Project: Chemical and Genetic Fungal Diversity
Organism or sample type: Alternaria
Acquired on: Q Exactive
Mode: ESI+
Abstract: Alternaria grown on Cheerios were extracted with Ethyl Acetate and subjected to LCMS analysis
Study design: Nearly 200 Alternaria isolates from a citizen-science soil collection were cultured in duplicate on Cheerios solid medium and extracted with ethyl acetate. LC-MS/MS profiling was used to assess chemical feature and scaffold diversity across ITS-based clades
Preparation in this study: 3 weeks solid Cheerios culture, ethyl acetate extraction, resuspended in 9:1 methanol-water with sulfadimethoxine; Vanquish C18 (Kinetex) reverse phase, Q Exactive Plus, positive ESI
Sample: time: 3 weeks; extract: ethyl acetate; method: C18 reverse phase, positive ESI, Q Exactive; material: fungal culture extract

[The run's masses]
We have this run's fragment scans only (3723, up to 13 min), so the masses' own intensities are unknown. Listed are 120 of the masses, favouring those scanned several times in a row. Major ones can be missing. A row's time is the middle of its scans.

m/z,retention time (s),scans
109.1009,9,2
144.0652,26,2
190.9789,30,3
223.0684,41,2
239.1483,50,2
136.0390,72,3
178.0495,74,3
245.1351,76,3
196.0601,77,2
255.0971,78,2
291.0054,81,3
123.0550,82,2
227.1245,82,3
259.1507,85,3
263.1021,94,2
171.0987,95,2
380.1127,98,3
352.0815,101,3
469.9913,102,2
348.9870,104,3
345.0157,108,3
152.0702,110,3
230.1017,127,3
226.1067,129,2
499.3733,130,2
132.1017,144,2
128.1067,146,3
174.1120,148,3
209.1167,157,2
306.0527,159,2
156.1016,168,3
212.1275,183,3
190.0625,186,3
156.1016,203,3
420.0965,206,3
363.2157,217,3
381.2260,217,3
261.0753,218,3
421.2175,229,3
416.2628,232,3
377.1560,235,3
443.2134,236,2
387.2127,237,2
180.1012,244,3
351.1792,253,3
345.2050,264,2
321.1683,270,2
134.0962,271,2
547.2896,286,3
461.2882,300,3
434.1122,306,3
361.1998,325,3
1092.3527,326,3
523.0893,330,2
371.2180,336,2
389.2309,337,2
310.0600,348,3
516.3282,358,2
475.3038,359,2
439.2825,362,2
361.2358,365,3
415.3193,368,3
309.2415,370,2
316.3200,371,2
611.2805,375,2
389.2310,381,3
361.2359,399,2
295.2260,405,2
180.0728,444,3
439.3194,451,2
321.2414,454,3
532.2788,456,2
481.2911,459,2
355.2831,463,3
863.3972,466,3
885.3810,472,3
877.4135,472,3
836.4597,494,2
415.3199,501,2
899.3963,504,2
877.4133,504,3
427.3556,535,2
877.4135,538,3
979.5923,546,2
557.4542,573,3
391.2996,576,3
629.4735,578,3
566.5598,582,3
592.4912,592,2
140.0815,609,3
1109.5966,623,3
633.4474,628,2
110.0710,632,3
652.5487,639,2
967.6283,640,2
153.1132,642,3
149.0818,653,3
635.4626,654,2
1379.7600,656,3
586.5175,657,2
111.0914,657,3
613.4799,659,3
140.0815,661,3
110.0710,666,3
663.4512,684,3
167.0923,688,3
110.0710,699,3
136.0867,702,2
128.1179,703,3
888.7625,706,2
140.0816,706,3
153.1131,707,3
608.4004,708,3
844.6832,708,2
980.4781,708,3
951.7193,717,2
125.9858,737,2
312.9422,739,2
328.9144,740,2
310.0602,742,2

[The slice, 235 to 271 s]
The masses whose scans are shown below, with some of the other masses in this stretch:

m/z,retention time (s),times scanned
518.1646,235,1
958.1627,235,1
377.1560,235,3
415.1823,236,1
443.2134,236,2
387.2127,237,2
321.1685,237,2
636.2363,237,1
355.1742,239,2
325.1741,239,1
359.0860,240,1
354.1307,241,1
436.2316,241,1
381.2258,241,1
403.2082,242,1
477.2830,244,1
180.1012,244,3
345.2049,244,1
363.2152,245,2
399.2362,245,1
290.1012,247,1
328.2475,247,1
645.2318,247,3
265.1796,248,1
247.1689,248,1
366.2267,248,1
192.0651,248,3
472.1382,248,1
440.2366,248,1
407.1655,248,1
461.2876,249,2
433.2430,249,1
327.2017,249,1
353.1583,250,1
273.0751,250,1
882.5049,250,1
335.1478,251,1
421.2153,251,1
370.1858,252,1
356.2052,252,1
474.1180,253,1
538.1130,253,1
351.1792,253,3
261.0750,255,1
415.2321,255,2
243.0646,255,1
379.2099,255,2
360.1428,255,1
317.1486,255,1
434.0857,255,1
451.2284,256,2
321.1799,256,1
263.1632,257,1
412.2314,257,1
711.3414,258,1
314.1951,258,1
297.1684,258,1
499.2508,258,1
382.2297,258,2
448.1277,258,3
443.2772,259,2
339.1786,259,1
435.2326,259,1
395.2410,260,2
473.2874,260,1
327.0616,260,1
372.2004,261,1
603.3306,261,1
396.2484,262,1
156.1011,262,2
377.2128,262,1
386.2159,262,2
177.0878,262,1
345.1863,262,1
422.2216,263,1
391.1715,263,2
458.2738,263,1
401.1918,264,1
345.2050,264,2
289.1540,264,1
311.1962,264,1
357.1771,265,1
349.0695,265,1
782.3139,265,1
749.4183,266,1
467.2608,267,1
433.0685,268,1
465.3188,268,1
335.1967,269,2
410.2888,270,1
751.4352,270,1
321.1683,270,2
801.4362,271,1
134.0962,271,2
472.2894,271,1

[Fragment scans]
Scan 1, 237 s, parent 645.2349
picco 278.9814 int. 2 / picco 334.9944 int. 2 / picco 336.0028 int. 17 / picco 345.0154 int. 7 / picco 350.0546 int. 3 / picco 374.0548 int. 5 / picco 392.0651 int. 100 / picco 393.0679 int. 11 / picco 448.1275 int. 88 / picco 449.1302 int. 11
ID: Tentative composition C33H39O13+. What was isolated is the M+2 isotope of that ion.

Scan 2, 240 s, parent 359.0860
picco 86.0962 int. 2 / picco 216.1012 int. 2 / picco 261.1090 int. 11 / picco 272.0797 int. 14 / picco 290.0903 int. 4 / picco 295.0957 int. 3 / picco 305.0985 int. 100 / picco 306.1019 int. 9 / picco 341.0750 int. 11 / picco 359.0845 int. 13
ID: Tentative composition C14H21ClNaO7+. Another ion of the same compound would help confirm this.
Peak assignments:
261.1090 C13H18NaO4+ (loss of CH3ClO3)
272.0797 C13H17ClO4+•
341.0750 C14H19ClNaO6+ (loss of H2O)
359.0845 C14H21ClNaO7+ (precursor)

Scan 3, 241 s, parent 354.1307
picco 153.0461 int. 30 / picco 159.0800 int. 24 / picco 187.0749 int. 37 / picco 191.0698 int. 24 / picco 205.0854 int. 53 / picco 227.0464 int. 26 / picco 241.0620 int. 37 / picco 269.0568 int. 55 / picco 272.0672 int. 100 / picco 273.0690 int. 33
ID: Tentative composition C14H25ClNO7+.
Peak assignments:
153.0461 C9H10Cl+
159.0800 C11H11O+
187.0749 C12H11O2+
191.0698 C11H11O3+
205.0854 C12H13O3+
227.0464 C11H12ClO3+
241.0620 C12H14ClO3+
269.0568 C13H14ClO4+
272.0672 C12H15ClNO4+

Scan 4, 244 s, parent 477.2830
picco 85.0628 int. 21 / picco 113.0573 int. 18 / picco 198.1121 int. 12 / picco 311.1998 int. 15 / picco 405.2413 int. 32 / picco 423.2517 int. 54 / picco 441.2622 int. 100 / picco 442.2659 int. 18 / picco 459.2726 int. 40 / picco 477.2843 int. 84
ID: The ion is C27H41O7+.
Peak assignments:
311.1998 C21H27O2+
405.2413 C27H33O3+
423.2517 C27H35O4+ (loss of 3 H2O)
441.2622 C27H37O5+ (loss of 2 H2O)
459.2726 C27H39O6+ (loss of H2O)
477.2843 C27H41O7+ (precursor)

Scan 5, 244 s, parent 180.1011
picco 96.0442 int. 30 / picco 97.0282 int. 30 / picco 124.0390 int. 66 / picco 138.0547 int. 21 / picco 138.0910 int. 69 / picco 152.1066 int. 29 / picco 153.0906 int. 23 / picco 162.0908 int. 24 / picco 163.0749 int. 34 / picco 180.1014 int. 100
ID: Tentative composition C10H14NO2+.
Peak assignments:
96.0442 C5H6NO+ (loss of C5H8O)
97.0282 C5H5O2+ (loss of C5H9N)
124.0390 C6H6NO2+ (loss of C4H8)
138.0547 C7H8NO2+ (loss of C3H6)
138.0910 C8H12NO+ (loss of C2H2O)
152.1066 C9H14NO+ (loss of CO)
153.0906 C9H13O2+ (loss of HCN)
162.0908 C10H12NO+ (loss of H2O)
163.0749 C10H11O2+ (loss of NH3)
180.1014 C10H14NO2+ (precursor)

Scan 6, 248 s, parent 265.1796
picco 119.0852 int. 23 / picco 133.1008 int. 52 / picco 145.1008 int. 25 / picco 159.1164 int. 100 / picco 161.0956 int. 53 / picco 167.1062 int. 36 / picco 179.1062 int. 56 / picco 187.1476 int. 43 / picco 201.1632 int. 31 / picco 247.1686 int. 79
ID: The ion is C16H25O3+.
Peak assignments:
119.0852 C9H11+
133.1008 C10H13+
145.1008 C11H13+
159.1164 C12H15+
161.0956 C11H13O+
167.1062 C10H15O2+ (loss of C6H10O)
179.1062 C11H15O2+ (loss of C5H10O)
187.1476 C14H19+ (loss of C2H6O3)
201.1632 C15H21+ (loss of CH2O2 + H2O)
247.1686 C16H23O2+ (loss of H2O)

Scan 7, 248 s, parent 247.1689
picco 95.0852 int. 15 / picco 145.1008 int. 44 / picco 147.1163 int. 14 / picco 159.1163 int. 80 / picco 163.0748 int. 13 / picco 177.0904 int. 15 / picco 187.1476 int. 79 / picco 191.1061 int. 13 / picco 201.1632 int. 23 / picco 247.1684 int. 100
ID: The ion is C16H23O2+.
Peak assignments:
95.0852 C7H11+
145.1008 C11H13+
147.1163 C11H15+
159.1163 C12H15+ (loss of C4H8O2)
163.0748 C10H11O2+ (loss of C6H12)
177.0904 C11H13O2+ (loss of C5H10)
187.1476 C14H19+ (loss of C2H4O2)
191.1061 C12H15O2+ (loss of C4H8)
201.1632 C15H21+ (loss of CH2O2)
247.1684 C16H23O2+ (precursor)

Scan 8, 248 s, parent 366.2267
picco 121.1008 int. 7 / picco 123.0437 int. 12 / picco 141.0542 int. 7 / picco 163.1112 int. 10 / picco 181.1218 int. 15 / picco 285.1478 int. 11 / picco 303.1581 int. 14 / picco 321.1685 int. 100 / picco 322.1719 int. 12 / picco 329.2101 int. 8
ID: Likely formula C20H28O5 ([M+NH4]+, ion C20H32NO5+).
Peak assignments:
121.1008 C9H13+
123.0437 C7H7O2+
141.0542 C7H9O3+
163.1112 C11H15O+
181.1218 C11H17O2+
285.1478 C18H21O3+
303.1581 C18H23O4+
321.1685 C18H25O5+ (loss of C2H7N)

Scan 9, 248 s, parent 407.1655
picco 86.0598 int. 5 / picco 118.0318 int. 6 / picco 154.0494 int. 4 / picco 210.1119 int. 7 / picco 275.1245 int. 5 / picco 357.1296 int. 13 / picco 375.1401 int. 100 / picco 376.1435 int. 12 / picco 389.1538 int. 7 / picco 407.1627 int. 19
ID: Likely formula C19H28O8 ([M+Na]+, ion C19H28NaO8+).
Peak assignments:
275.1245 C14H20NaO4+
375.1401 C18H24NaO7+ (loss of CH4O)
407.1627 C19H28NaO8+ (precursor)

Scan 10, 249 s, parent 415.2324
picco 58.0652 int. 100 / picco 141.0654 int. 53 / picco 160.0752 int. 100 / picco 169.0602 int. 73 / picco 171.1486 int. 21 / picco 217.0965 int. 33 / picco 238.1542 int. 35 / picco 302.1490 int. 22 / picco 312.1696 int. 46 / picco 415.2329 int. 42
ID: [M+H]+ of C22H30N4O4; a weak lead is Tentoxin, CC(C)CC1NC(=O)C(C)N(C)C(=O)CNC(=O)C(=Cc2ccccc2)N(C)C1=O or something close to it. Class: Carboxylic acids and derivatives.
Peak assignments:
58.0652 C3H8N+
141.0654 C6H9N2O2+
160.0752 C10H10NO+
169.0602 C7H9N2O3+
171.1486 C9H19N2O+
217.0965 C12H13N2O2+
238.1542 C12H20N3O2+
302.1490 C16H20N3O3+
312.1696 C18H22N3O2+
415.2329 C22H31N4O4+ (precursor)

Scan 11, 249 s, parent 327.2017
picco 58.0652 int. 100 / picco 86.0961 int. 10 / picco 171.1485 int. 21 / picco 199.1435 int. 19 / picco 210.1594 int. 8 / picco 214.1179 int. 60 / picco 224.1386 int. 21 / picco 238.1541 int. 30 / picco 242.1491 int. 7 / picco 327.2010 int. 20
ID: Likely formula C15H26N4O4 ([M+H]+, ion C15H27N4O4+). Class: Carboxylic acids and derivatives.
Peak assignments:
58.0652 C3H8N+
86.0961 C5H12N+
171.1485 C9H19N2O+
199.1435 C10H19N2O2+
210.1594 C11H20N3O+
214.1179 C9H16N3O3+
224.1386 C11H18N3O2+
238.1541 C12H20N3O2+ (loss of C3H7NO2)
242.1491 C11H20N3O3+ (loss of C4H7NO)
327.2010 C15H27N4O4+ (precursor)

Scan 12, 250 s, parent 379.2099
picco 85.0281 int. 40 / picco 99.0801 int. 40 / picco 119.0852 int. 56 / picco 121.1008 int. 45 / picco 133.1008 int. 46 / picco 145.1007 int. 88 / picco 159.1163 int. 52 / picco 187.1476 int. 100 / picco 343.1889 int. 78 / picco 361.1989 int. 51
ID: Likely formula C21H30O6 ([M+H]+, ion C21H31O6+).
Peak assignments:
85.0281 C4H5O2+
99.0801 C6H11O+
119.0852 C9H11+
121.1008 C9H13+
133.1008 C10H13+
145.1007 C11H13+
159.1163 C12H15+
187.1476 C14H19+
343.1889 C21H27O4+ (loss of 2 H2O)
361.1989 C21H29O5+ (loss of H2O)

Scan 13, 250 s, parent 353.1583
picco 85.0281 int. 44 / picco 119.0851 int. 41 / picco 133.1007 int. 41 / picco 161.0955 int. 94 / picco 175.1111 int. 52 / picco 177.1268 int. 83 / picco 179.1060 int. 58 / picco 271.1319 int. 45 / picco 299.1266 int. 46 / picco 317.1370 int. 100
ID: The ion is C18H25O7+.
Peak assignments:
85.0281 C4H5O2+
119.0851 C9H11+
133.1007 C10H13+
161.0955 C11H13O+
175.1111 C12H15O+
177.1268 C12H17O+
179.1060 C11H15O2+
271.1319 C17H19O3+
299.1266 C18H19O4+ (loss of 3 H2O)
317.1370 C18H21O5+ (loss of 2 H2O)

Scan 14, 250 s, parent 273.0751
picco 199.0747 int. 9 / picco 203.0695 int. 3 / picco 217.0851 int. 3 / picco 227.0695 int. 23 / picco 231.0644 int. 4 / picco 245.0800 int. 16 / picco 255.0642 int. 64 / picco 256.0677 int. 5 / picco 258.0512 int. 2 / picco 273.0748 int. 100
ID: The ion is C15H13O5+.
Peak assignments:
199.0747 C13H11O2+ (loss of C2H2O3)
203.0695 C12H11O3+ (loss of C3H2O2)
217.0851 C13H13O3+ (loss of C2O2)
227.0695 C14H11O3+ (loss of CH2O2)
231.0644 C13H11O4+ (loss of C2H2O)
245.0800 C14H13O4+ (loss of CO)
255.0642 C15H11O4+ (loss of H2O)
273.0748 C15H13O5+ (precursor)

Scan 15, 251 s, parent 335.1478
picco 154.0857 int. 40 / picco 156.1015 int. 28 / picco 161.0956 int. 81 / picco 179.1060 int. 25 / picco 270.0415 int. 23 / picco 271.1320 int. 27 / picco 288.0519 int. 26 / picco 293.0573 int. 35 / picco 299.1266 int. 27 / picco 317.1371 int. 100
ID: The ion is C18H23O6+.
Peak assignments:
161.0956 C11H13O+
179.1060 C11H15O2+
271.1320 C17H19O3+ (loss of CH2O2 + H2O)
299.1266 C18H19O4+ (loss of 2 H2O)
317.1371 C18H21O5+ (loss of H2O)

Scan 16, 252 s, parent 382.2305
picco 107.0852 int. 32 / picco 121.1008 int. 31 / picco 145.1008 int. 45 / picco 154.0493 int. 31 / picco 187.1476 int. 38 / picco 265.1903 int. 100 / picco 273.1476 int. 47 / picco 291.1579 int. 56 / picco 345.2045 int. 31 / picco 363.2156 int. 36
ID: Fragments with one fitting formula: 154.0493 C7H8NO3+, 145.1008 C11H13+, 121.1008 C9H13+, 107.0852 C8H11+.

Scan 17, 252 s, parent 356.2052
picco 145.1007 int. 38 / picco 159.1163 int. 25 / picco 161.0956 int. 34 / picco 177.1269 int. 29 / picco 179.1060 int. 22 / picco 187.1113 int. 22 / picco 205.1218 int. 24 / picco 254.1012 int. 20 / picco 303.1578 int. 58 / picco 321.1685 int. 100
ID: The ion is C18H30NO6+.
Peak assignments:
145.1007 C11H13+
159.1163 C12H15+
161.0956 C11H13O+
177.1269 C12H17O+
179.1060 C11H15O2+
187.1113 C13H15O+
205.1218 C13H17O2+
254.1012 C12H16NO5+
303.1578 C18H23O4+ (loss of 2 H2O + NH3)
321.1685 C18H25O5+ (loss of H2O + NH3)

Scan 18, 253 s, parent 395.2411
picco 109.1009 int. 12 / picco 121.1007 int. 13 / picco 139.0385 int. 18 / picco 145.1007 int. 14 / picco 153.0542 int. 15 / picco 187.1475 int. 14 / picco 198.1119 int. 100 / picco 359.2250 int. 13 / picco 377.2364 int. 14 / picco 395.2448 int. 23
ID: Likely formula C22H34O6 ([M+H]+, ion C22H35O6+).

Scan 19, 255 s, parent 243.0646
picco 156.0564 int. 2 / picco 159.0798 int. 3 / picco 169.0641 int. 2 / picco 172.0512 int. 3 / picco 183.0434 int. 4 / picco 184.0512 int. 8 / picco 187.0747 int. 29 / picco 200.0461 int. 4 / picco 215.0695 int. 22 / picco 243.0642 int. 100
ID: The ion is C14H11O4+.
Peak assignments:
159.0798 C11H11O+ (loss of C3O3)
169.0641 C12H9O+ (loss of C2H2O3)
183.0434 C12H7O2+ (loss of C2H4O2)
184.0512 C12H8O2+•
187.0747 C12H11O2+ (loss of C2O2)
200.0461 C12H8O3+•
215.0695 C13H11O3+ (loss of CO)
243.0642 C14H11O4+ (precursor)

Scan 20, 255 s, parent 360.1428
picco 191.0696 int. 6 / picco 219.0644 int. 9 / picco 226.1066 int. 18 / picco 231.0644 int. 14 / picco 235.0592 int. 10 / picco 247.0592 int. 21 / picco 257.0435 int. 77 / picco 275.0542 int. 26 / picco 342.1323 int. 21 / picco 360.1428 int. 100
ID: Likely formula C19H21NO6 ([M+H]+, ion C19H22NO6+).
Peak assignments:
191.0696 C11H11O3+
219.0644 C12H11O4+
226.1066 C11H16NO4+
231.0644 C13H11O4+
235.0592 C12H11O5+
247.0592 C13H11O5+
257.0435 C14H9O5+
275.0542 C14H11O6+ (loss of C5H11N)
342.1323 C19H20NO5+ (loss of H2O)
360.1428 C19H22NO6+ (precursor)

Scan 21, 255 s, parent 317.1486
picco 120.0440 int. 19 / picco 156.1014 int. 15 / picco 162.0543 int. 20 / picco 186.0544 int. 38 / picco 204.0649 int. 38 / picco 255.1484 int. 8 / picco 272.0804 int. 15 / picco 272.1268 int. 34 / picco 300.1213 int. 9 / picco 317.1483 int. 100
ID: Likely formula C17H20N2O4 ([M+H]+, ion C17H21N2O4+).
Peak assignments:
120.0440 C7H6NO+
156.1014 C8H14NO2+
162.0543 C9H8NO2+
186.0544 C11H8NO2+
204.0649 C11H10NO3+
255.1484 C16H19N2O+ (loss of CH2O3)
272.1268 C16H18NO3+ (loss of CH3NO)
300.1213 C17H18NO4+ (loss of NH3)
317.1483 C17H21N2O4+ (precursor)

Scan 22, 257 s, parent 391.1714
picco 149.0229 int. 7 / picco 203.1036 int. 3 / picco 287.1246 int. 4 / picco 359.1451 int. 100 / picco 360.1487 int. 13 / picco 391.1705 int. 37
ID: Likely formula C19H28O7 ([M+Na]+, ion C19H28NaO7+).
Peak assignments:
149.0229 C8H5O3+
359.1451 C18H24NaO6+ (loss of CH4O)
391.1705 C19H28NaO7+ (precursor)

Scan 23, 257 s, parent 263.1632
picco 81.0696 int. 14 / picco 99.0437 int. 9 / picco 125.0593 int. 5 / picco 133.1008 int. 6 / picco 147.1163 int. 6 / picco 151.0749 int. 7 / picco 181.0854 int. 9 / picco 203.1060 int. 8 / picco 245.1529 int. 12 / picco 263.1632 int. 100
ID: Likely formula C16H22O3 ([M+H]+, ion C16H23O3+).
Peak assignments:
81.0696 C6H9+
99.0437 C5H7O2+
125.0593 C7H9O2+
133.1008 C10H13+
147.1163 C11H15+
151.0749 C9H11O2+
181.0854 C10H13O3+ (loss of C6H10)
203.1060 C13H15O2+ (loss of C3H8O)
245.1529 C16H21O2+ (loss of H2O)
263.1632 C16H23O3+ (precursor)

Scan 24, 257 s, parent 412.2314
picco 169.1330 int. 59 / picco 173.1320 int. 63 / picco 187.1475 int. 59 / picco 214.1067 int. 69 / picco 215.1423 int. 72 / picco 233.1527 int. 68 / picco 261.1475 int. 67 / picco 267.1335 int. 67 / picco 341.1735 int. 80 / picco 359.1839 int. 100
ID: The ion is C21H34NO7+.
Peak assignments:
173.1320 C13H17+
187.1475 C14H19+
214.1067 C10H16NO4+
215.1423 C15H19O+
233.1527 C15H21O2+
261.1475 C16H21O3+
341.1735 C21H25O4+
359.1839 C21H27O5+ (loss of 2 H2O + NH3)

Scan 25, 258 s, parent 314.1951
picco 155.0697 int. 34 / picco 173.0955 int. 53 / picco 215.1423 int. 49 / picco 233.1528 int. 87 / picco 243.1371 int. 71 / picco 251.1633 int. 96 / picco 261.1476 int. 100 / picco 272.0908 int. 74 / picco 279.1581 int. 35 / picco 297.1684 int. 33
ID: Likely formula C16H24O5 ([M+NH4]+, ion C16H28NO5+).
Peak assignments:
155.0697 C8H11O3+
215.1423 C15H19O+
233.1528 C15H21O2+
243.1371 C16H19O2+
251.1633 C15H23O3+ (loss of CH5NO2)
261.1476 C16H21O3+ (loss of 2 H2O + NH3)
279.1581 C16H23O4+ (loss of H2O + NH3)
297.1684 C16H25O5+ (loss of NH3)

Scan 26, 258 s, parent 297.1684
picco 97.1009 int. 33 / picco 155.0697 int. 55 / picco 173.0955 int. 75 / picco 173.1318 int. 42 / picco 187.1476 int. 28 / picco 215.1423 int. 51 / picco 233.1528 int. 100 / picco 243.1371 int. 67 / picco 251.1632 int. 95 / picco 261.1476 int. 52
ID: Elutes with scan 25, and together they fit one molecule, C16H24O5, as [M+NH4]+ there and [M+H]+ here. That would make the ion C16H25O5+.
Peak assignments:
97.1009 C7H13+
155.0697 C8H11O3+
173.1318 C13H17+
187.1476 C14H19+
215.1423 C15H19O+
233.1528 C15H21O2+ (loss of CH2O2 + H2O)
243.1371 C16H19O2+ (loss of 3 H2O)
251.1632 C15H23O3+ (loss of CH2O2)
261.1476 C16H21O3+ (loss of 2 H2O)

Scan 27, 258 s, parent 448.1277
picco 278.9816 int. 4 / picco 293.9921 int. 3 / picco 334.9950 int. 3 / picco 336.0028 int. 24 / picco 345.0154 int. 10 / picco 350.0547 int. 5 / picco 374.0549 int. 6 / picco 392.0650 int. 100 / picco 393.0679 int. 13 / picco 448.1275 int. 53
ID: Reads as metal adduct ion.

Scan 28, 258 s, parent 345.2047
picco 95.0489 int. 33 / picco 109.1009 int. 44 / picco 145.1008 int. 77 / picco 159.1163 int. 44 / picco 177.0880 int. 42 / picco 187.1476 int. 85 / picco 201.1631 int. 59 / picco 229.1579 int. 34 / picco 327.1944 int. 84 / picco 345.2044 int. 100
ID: The ion is C21H29O4+.
Peak assignments:
95.0489 C6H7O+
109.1009 C8H13+
145.1008 C11H13+
159.1163 C12H15+
187.1476 C14H19+
201.1631 C15H21+
229.1579 C16H21O+
327.1944 C21H27O3+ (loss of H2O)
345.2044 C21H29O4+ (precursor)

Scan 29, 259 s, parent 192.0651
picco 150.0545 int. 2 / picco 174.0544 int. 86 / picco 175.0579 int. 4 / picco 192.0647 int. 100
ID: The ion is C10H10NO3+.
Peak assignments:
174.0544 C10H8NO2+ (loss of H2O)
192.0647 C10H10NO3+ (precursor)

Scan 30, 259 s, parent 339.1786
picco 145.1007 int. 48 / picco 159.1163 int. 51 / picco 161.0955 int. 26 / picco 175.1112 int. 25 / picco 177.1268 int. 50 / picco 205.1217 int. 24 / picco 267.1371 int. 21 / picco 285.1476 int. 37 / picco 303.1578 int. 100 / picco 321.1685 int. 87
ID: Tentative composition C18H27O6+.
Peak assignments:
145.1007 C11H13+
159.1163 C12H15+
161.0955 C11H13O+
175.1112 C12H15O+
177.1268 C12H17O+
205.1217 C13H17O2+
267.1371 C18H19O2+
285.1476 C18H21O3+ (loss of 3 H2O)
303.1578 C18H23O4+ (loss of 2 H2O)
321.1685 C18H25O5+ (loss of H2O)

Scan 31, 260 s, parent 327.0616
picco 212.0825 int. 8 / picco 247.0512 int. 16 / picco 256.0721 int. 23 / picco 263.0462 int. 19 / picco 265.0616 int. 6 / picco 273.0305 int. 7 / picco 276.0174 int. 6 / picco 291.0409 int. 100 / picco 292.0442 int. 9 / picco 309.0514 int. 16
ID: Likely formula C15H15ClO6 ([M+H]+, ion C15H16ClO6+).
Peak assignments:
247.0512 C14H12ClO2+ (loss of CH4O4)
256.0721 C15H12O4+•
263.0462 C14H12ClO3+ (loss of CH2O2 + H2O)
265.0616 C14H14ClO3+ (loss of CH2O3)
273.0305 C15H10ClO3+ (loss of 3 H2O)
291.0409 C15H12ClO4+ (loss of 2 H2O)
309.0514 C15H14ClO5+ (loss of H2O)

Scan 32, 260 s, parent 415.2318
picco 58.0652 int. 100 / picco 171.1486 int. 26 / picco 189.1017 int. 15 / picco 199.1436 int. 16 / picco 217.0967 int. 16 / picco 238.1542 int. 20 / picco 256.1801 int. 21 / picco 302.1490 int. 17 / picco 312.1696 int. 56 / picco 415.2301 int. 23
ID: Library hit: Tentoxin; C22H30N4O4; [M+H]+; CC(C)CC1NC(=O)C(C)N(C)C(=O)CNC(=O)C(=Cc2ccccc2)N(C)C1=O. Regioisomers cannot be ruled out by MS2.
Peak assignments:
58.0652 C3H8N+
171.1486 C9H19N2O+
189.1017 C11H13N2O+
199.1436 C10H19N2O2+
217.0967 C12H13N2O2+
238.1542 C12H20N3O2+
256.1801 C16H22N3+
302.1490 C16H20N3O3+
312.1696 C18H22N3O2+
415.2301 C22H31N4O4+ (precursor)

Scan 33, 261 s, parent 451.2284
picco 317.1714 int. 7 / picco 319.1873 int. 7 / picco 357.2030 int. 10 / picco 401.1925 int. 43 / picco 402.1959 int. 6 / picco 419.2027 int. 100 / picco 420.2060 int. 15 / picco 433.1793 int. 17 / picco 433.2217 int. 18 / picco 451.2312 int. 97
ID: Likely formula C22H36O8 ([M+Na]+, ion C22H36NaO8+).
Peak assignments:
317.1714 C17H26NaO4+
319.1873 C17H28NaO4+
357.2030 C20H30NaO4+ (loss of C2H6O4)
419.2027 C21H32NaO7+ (loss of CH4O)
451.2312 C22H36NaO8+ (precursor)

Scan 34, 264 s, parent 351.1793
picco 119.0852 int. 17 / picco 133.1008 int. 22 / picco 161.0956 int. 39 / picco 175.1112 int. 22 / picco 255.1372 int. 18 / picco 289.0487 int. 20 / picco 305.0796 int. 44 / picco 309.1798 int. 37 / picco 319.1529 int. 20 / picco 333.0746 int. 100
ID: Reads as metal adduct ion.

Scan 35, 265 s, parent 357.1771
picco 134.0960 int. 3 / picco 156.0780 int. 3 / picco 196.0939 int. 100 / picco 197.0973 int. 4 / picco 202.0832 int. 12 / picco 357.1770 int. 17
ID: Likely formula C18H26N2O4 ([M+Na]+, ion C18H26N2NaO4+). Class: Carboxylic acids and derivatives.
Chance of each structure for C18H26N2O4 [M+Na]+:
Simplicilliumtide H, CCC(C)C(NC(C)=O)C(=O)N(C)C(Cc1ccccc1)C(=O)O: 0.28
CC(=O)NC(CC(C)C)C(=O)N(C)C(Cc1ccccc1)C(=O)O (in silico): 0.10
CC(NC(=O)C(C)(C)C)C(=O)N(C)C(Cc1ccccc1)C(=O)O: 0.06
other: 0.56
Peak assignments:
196.0939 C8H15NNaO3+
202.0832 C10H13NNaO2+
357.1770 C18H26N2NaO4+ (precursor)

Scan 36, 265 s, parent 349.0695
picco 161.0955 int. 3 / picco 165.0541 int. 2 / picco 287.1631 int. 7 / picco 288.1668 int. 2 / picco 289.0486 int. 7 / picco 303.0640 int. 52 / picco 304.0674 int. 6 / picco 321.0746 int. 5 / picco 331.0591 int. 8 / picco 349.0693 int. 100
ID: Likely formula C20H12O6 ([M+H]+, ion C20H13O6+).
Chance of each structure for C20H12O6 [M+H]+:
O=c1ccc2c3c4c(c(O)cc3c3ccc(O)c1c3-2)C(O)C1OC1C=4O: 0.18
Daldinone B, O=C1C(O)c2c(O)cc3c(c2C2OC12)-c1ccc(O)c2c(O)ccc-3c12: 0.04
Altertoxin III, O=C1c2c(O)ccc3c2C(c2ccc(O)c4c2C3C2OC2C4=O)C2OC12: 0.04
O=C1c2c(O)ccc3c2C(C2OC12)C1c2c-3ccc(O)c2C(=O)C2OC21 (in silico): 0.04
other: 0.70
Peak assignments:
303.0640 C19H11O4+ (loss of CH2O2)
321.0746 C19H13O5+ (loss of CO)
331.0591 C20H11O5+ (loss of H2O)
349.0693 C20H13O6+ (precursor)

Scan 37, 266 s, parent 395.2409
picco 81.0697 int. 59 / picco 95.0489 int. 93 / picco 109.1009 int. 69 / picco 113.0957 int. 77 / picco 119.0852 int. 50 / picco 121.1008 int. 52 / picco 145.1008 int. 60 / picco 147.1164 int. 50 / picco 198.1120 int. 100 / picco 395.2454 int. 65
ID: Fragments with one fitting formula: 147.1164 C11H15+, 145.1008 C11H13+, 121.1008 C9H13+, 119.0852 C9H11+, 113.0957 C7H13O+, 109.1009 C8H13+, 95.0489 C6H7O+, 81.0697 C6H9+.

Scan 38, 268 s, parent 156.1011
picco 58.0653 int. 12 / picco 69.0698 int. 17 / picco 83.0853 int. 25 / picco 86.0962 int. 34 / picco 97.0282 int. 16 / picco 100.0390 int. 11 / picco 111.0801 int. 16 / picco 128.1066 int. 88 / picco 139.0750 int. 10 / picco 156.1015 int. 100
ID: The ion is C8H14NO2+.
Peak assignments:
58.0653 C3H8N+ (loss of C5H6O2)
69.0698 C5H9+ (loss of C3H5NO2)
83.0853 C6H11+ (loss of C2H3NO2)
86.0962 C5H12N+ (loss of C3H2O2)
97.0282 C5H5O2+ (loss of C3H9N)
100.0390 C4H6NO2+ (loss of C4H8)
111.0801 C7H11O+ (loss of CH3NO)
128.1066 C7H14NO+ (loss of CO)
139.0750 C8H11O2+ (loss of NH3)
156.1015 C8H14NO2+ (precursor)

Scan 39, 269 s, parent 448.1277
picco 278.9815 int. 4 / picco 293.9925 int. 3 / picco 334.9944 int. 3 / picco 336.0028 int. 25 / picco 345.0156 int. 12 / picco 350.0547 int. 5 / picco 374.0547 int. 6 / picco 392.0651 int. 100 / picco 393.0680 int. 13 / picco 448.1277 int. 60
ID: Reads as metal adduct ion.

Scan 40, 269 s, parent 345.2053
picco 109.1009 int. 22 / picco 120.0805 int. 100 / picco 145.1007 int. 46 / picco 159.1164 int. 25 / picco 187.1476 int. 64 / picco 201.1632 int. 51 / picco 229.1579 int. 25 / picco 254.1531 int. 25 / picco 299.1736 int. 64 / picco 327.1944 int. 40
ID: Mass differences fit H2O to 327.1944. Fragments with one fitting formula: 159.1164 C12H15+, 145.1007 C11H13+, 120.0805 C8H10N+, 109.1009 C8H13+. Possible markers: 120.0805 (phenylalanine immonium).

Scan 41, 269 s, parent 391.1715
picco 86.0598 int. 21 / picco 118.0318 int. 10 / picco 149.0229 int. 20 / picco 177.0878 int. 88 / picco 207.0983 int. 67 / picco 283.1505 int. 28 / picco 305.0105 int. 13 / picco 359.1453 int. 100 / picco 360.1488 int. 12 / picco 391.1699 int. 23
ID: Likely formula C19H28O7 ([M+Na]+, ion C19H28NaO7+).
Peak assignments:
149.0229 C8H5O3+
177.0878 C9H14NaO2+
207.0983 C10H16NaO3+
283.1505 C13H24NaO5+
359.1453 C18H24NaO6+ (loss of CH4O)
391.1699 C19H28NaO7+ (precursor)

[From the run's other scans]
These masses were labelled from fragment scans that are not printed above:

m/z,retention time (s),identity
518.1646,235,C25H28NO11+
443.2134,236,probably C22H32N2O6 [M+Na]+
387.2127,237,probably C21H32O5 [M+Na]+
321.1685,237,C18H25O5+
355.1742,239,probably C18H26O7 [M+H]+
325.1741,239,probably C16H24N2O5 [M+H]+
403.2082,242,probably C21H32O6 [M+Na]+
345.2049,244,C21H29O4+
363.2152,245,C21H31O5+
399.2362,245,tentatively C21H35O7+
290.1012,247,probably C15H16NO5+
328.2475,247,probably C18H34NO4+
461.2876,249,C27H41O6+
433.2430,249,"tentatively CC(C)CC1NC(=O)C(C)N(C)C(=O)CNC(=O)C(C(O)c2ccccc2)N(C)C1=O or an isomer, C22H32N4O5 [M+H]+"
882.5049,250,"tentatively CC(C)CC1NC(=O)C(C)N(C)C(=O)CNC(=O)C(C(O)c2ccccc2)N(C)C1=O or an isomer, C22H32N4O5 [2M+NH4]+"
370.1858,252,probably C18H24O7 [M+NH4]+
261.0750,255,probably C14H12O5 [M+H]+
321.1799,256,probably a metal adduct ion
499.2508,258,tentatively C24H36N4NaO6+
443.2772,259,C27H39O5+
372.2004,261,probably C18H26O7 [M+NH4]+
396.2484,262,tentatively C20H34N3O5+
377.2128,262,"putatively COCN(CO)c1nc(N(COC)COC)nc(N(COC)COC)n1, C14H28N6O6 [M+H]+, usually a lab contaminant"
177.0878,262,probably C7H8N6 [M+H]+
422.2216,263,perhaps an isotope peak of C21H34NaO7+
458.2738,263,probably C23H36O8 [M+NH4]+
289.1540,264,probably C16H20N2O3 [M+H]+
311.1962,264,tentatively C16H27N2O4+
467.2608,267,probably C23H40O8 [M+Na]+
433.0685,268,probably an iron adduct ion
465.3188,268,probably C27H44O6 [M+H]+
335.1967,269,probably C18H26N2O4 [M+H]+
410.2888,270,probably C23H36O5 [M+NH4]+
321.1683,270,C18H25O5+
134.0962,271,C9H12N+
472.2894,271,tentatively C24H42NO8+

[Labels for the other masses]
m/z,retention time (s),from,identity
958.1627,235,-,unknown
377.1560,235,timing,probably [M+Na]+ of the molecule that gives 355.1742 (C18H26O7)
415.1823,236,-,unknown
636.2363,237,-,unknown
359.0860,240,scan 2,tentatively C14H21ClNaO7+
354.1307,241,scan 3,tentatively C14H25ClNO7+
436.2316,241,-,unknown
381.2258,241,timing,probably [M+H]+ of the molecule that gives 403.2082 (C21H32O6)
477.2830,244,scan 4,C27H41O7+
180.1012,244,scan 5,tentatively C10H14NO2+
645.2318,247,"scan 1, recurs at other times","perhaps an isotope peak of C33H39O13+ (perhaps background, or a peak's tail)"
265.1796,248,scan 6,C16H25O3+
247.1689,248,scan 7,C16H23O2+
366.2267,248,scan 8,probably C20H28O5 [M+NH4]+
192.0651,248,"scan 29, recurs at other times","C10H10NO3+ (perhaps background, or a peak's tail)"
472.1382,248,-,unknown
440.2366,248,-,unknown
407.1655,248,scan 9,probably C19H28O8 [M+Na]+
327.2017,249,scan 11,probably C15H26N4O4 [M+H]+
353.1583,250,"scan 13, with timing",probably [M+H]+ of the molecule that gives 370.1858 (C18H24O7)
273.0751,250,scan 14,C15H13O5+
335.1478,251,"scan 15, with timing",probably [M+H-H2O]+ of the molecule that gives 370.1858 (C18H24O7)
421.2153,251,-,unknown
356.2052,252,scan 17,C18H30NO6+
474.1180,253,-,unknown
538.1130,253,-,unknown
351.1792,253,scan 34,probably a metal adduct ion
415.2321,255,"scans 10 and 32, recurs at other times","putatively Tentoxin or an isomer, C22H30N4O4 [M+H]+ (perhaps background, or a peak's tail)"
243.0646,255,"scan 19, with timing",probably [M+H-H2O]+ of the molecule that gives 261.0750 (C14H12O5)
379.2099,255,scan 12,probably C21H30O6 [M+H]+
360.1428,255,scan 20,probably C19H21NO6 [M+H]+
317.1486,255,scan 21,probably C17H20N2O4 [M+H]+
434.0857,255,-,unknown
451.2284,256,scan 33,probably C22H36O8 [M+Na]+
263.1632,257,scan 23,probably C16H22O3 [M+H]+
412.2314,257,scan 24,C21H34NO7+
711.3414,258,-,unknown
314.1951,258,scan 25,probably C16H24O5 [M+NH4]+
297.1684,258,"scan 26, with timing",probably [M+H]+ of the molecule that gives 314.1951 (C16H24O5)
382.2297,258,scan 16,unknown
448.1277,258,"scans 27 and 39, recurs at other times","probably a metal adduct ion (perhaps background, or a peak's tail)"
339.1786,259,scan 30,tentatively C18H27O6+
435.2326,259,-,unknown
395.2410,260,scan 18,probably C22H34O6 [M+H]+
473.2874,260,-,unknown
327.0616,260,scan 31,probably C15H15ClO6 [M+H]+
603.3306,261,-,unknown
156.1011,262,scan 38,C8H14NO2+
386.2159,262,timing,probably [M+NH4]+ of the molecule that gives 391.1715 (C19H28O7)
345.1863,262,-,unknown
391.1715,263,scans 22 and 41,probably C19H28O7 [M+Na]+
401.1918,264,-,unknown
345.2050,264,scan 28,C21H29O4+
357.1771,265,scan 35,probably C18H26N2O4 [M+Na]+
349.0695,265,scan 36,probably C20H12O6 [M+H]+
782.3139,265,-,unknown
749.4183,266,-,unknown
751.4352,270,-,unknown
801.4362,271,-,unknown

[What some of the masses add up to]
- At 239 s, 2 masses probably come from one molecule, C18H26O7: 355.1742 [M+H]+ and 377.1560 [M+Na]+.
- At 242 s, 2 masses probably come from one molecule, C21H32O6: 403.2082 [M+Na]+ and 381.2258 [M+H]+.
- At 252 s, 3 masses probably come from one molecule, C18H24O7: 370.1858 [M+NH4]+, 353.1583 [M+H]+ and 335.1478 [M+H-H2O]+.
- At 255 s, 2 masses probably come from one molecule, C14H12O5: 261.0750 [M+H]+ and 243.0646 [M+H-H2O]+.
- At 258 s, 2 masses probably come from one molecule, C16H24O5: 314.1951 [M+NH4]+ and 297.1684 [M+H]+.
- At 263 s, 2 masses probably come from one molecule, C19H28O7: 391.1715 [M+Na]+ and 386.2159 [M+NH4]+.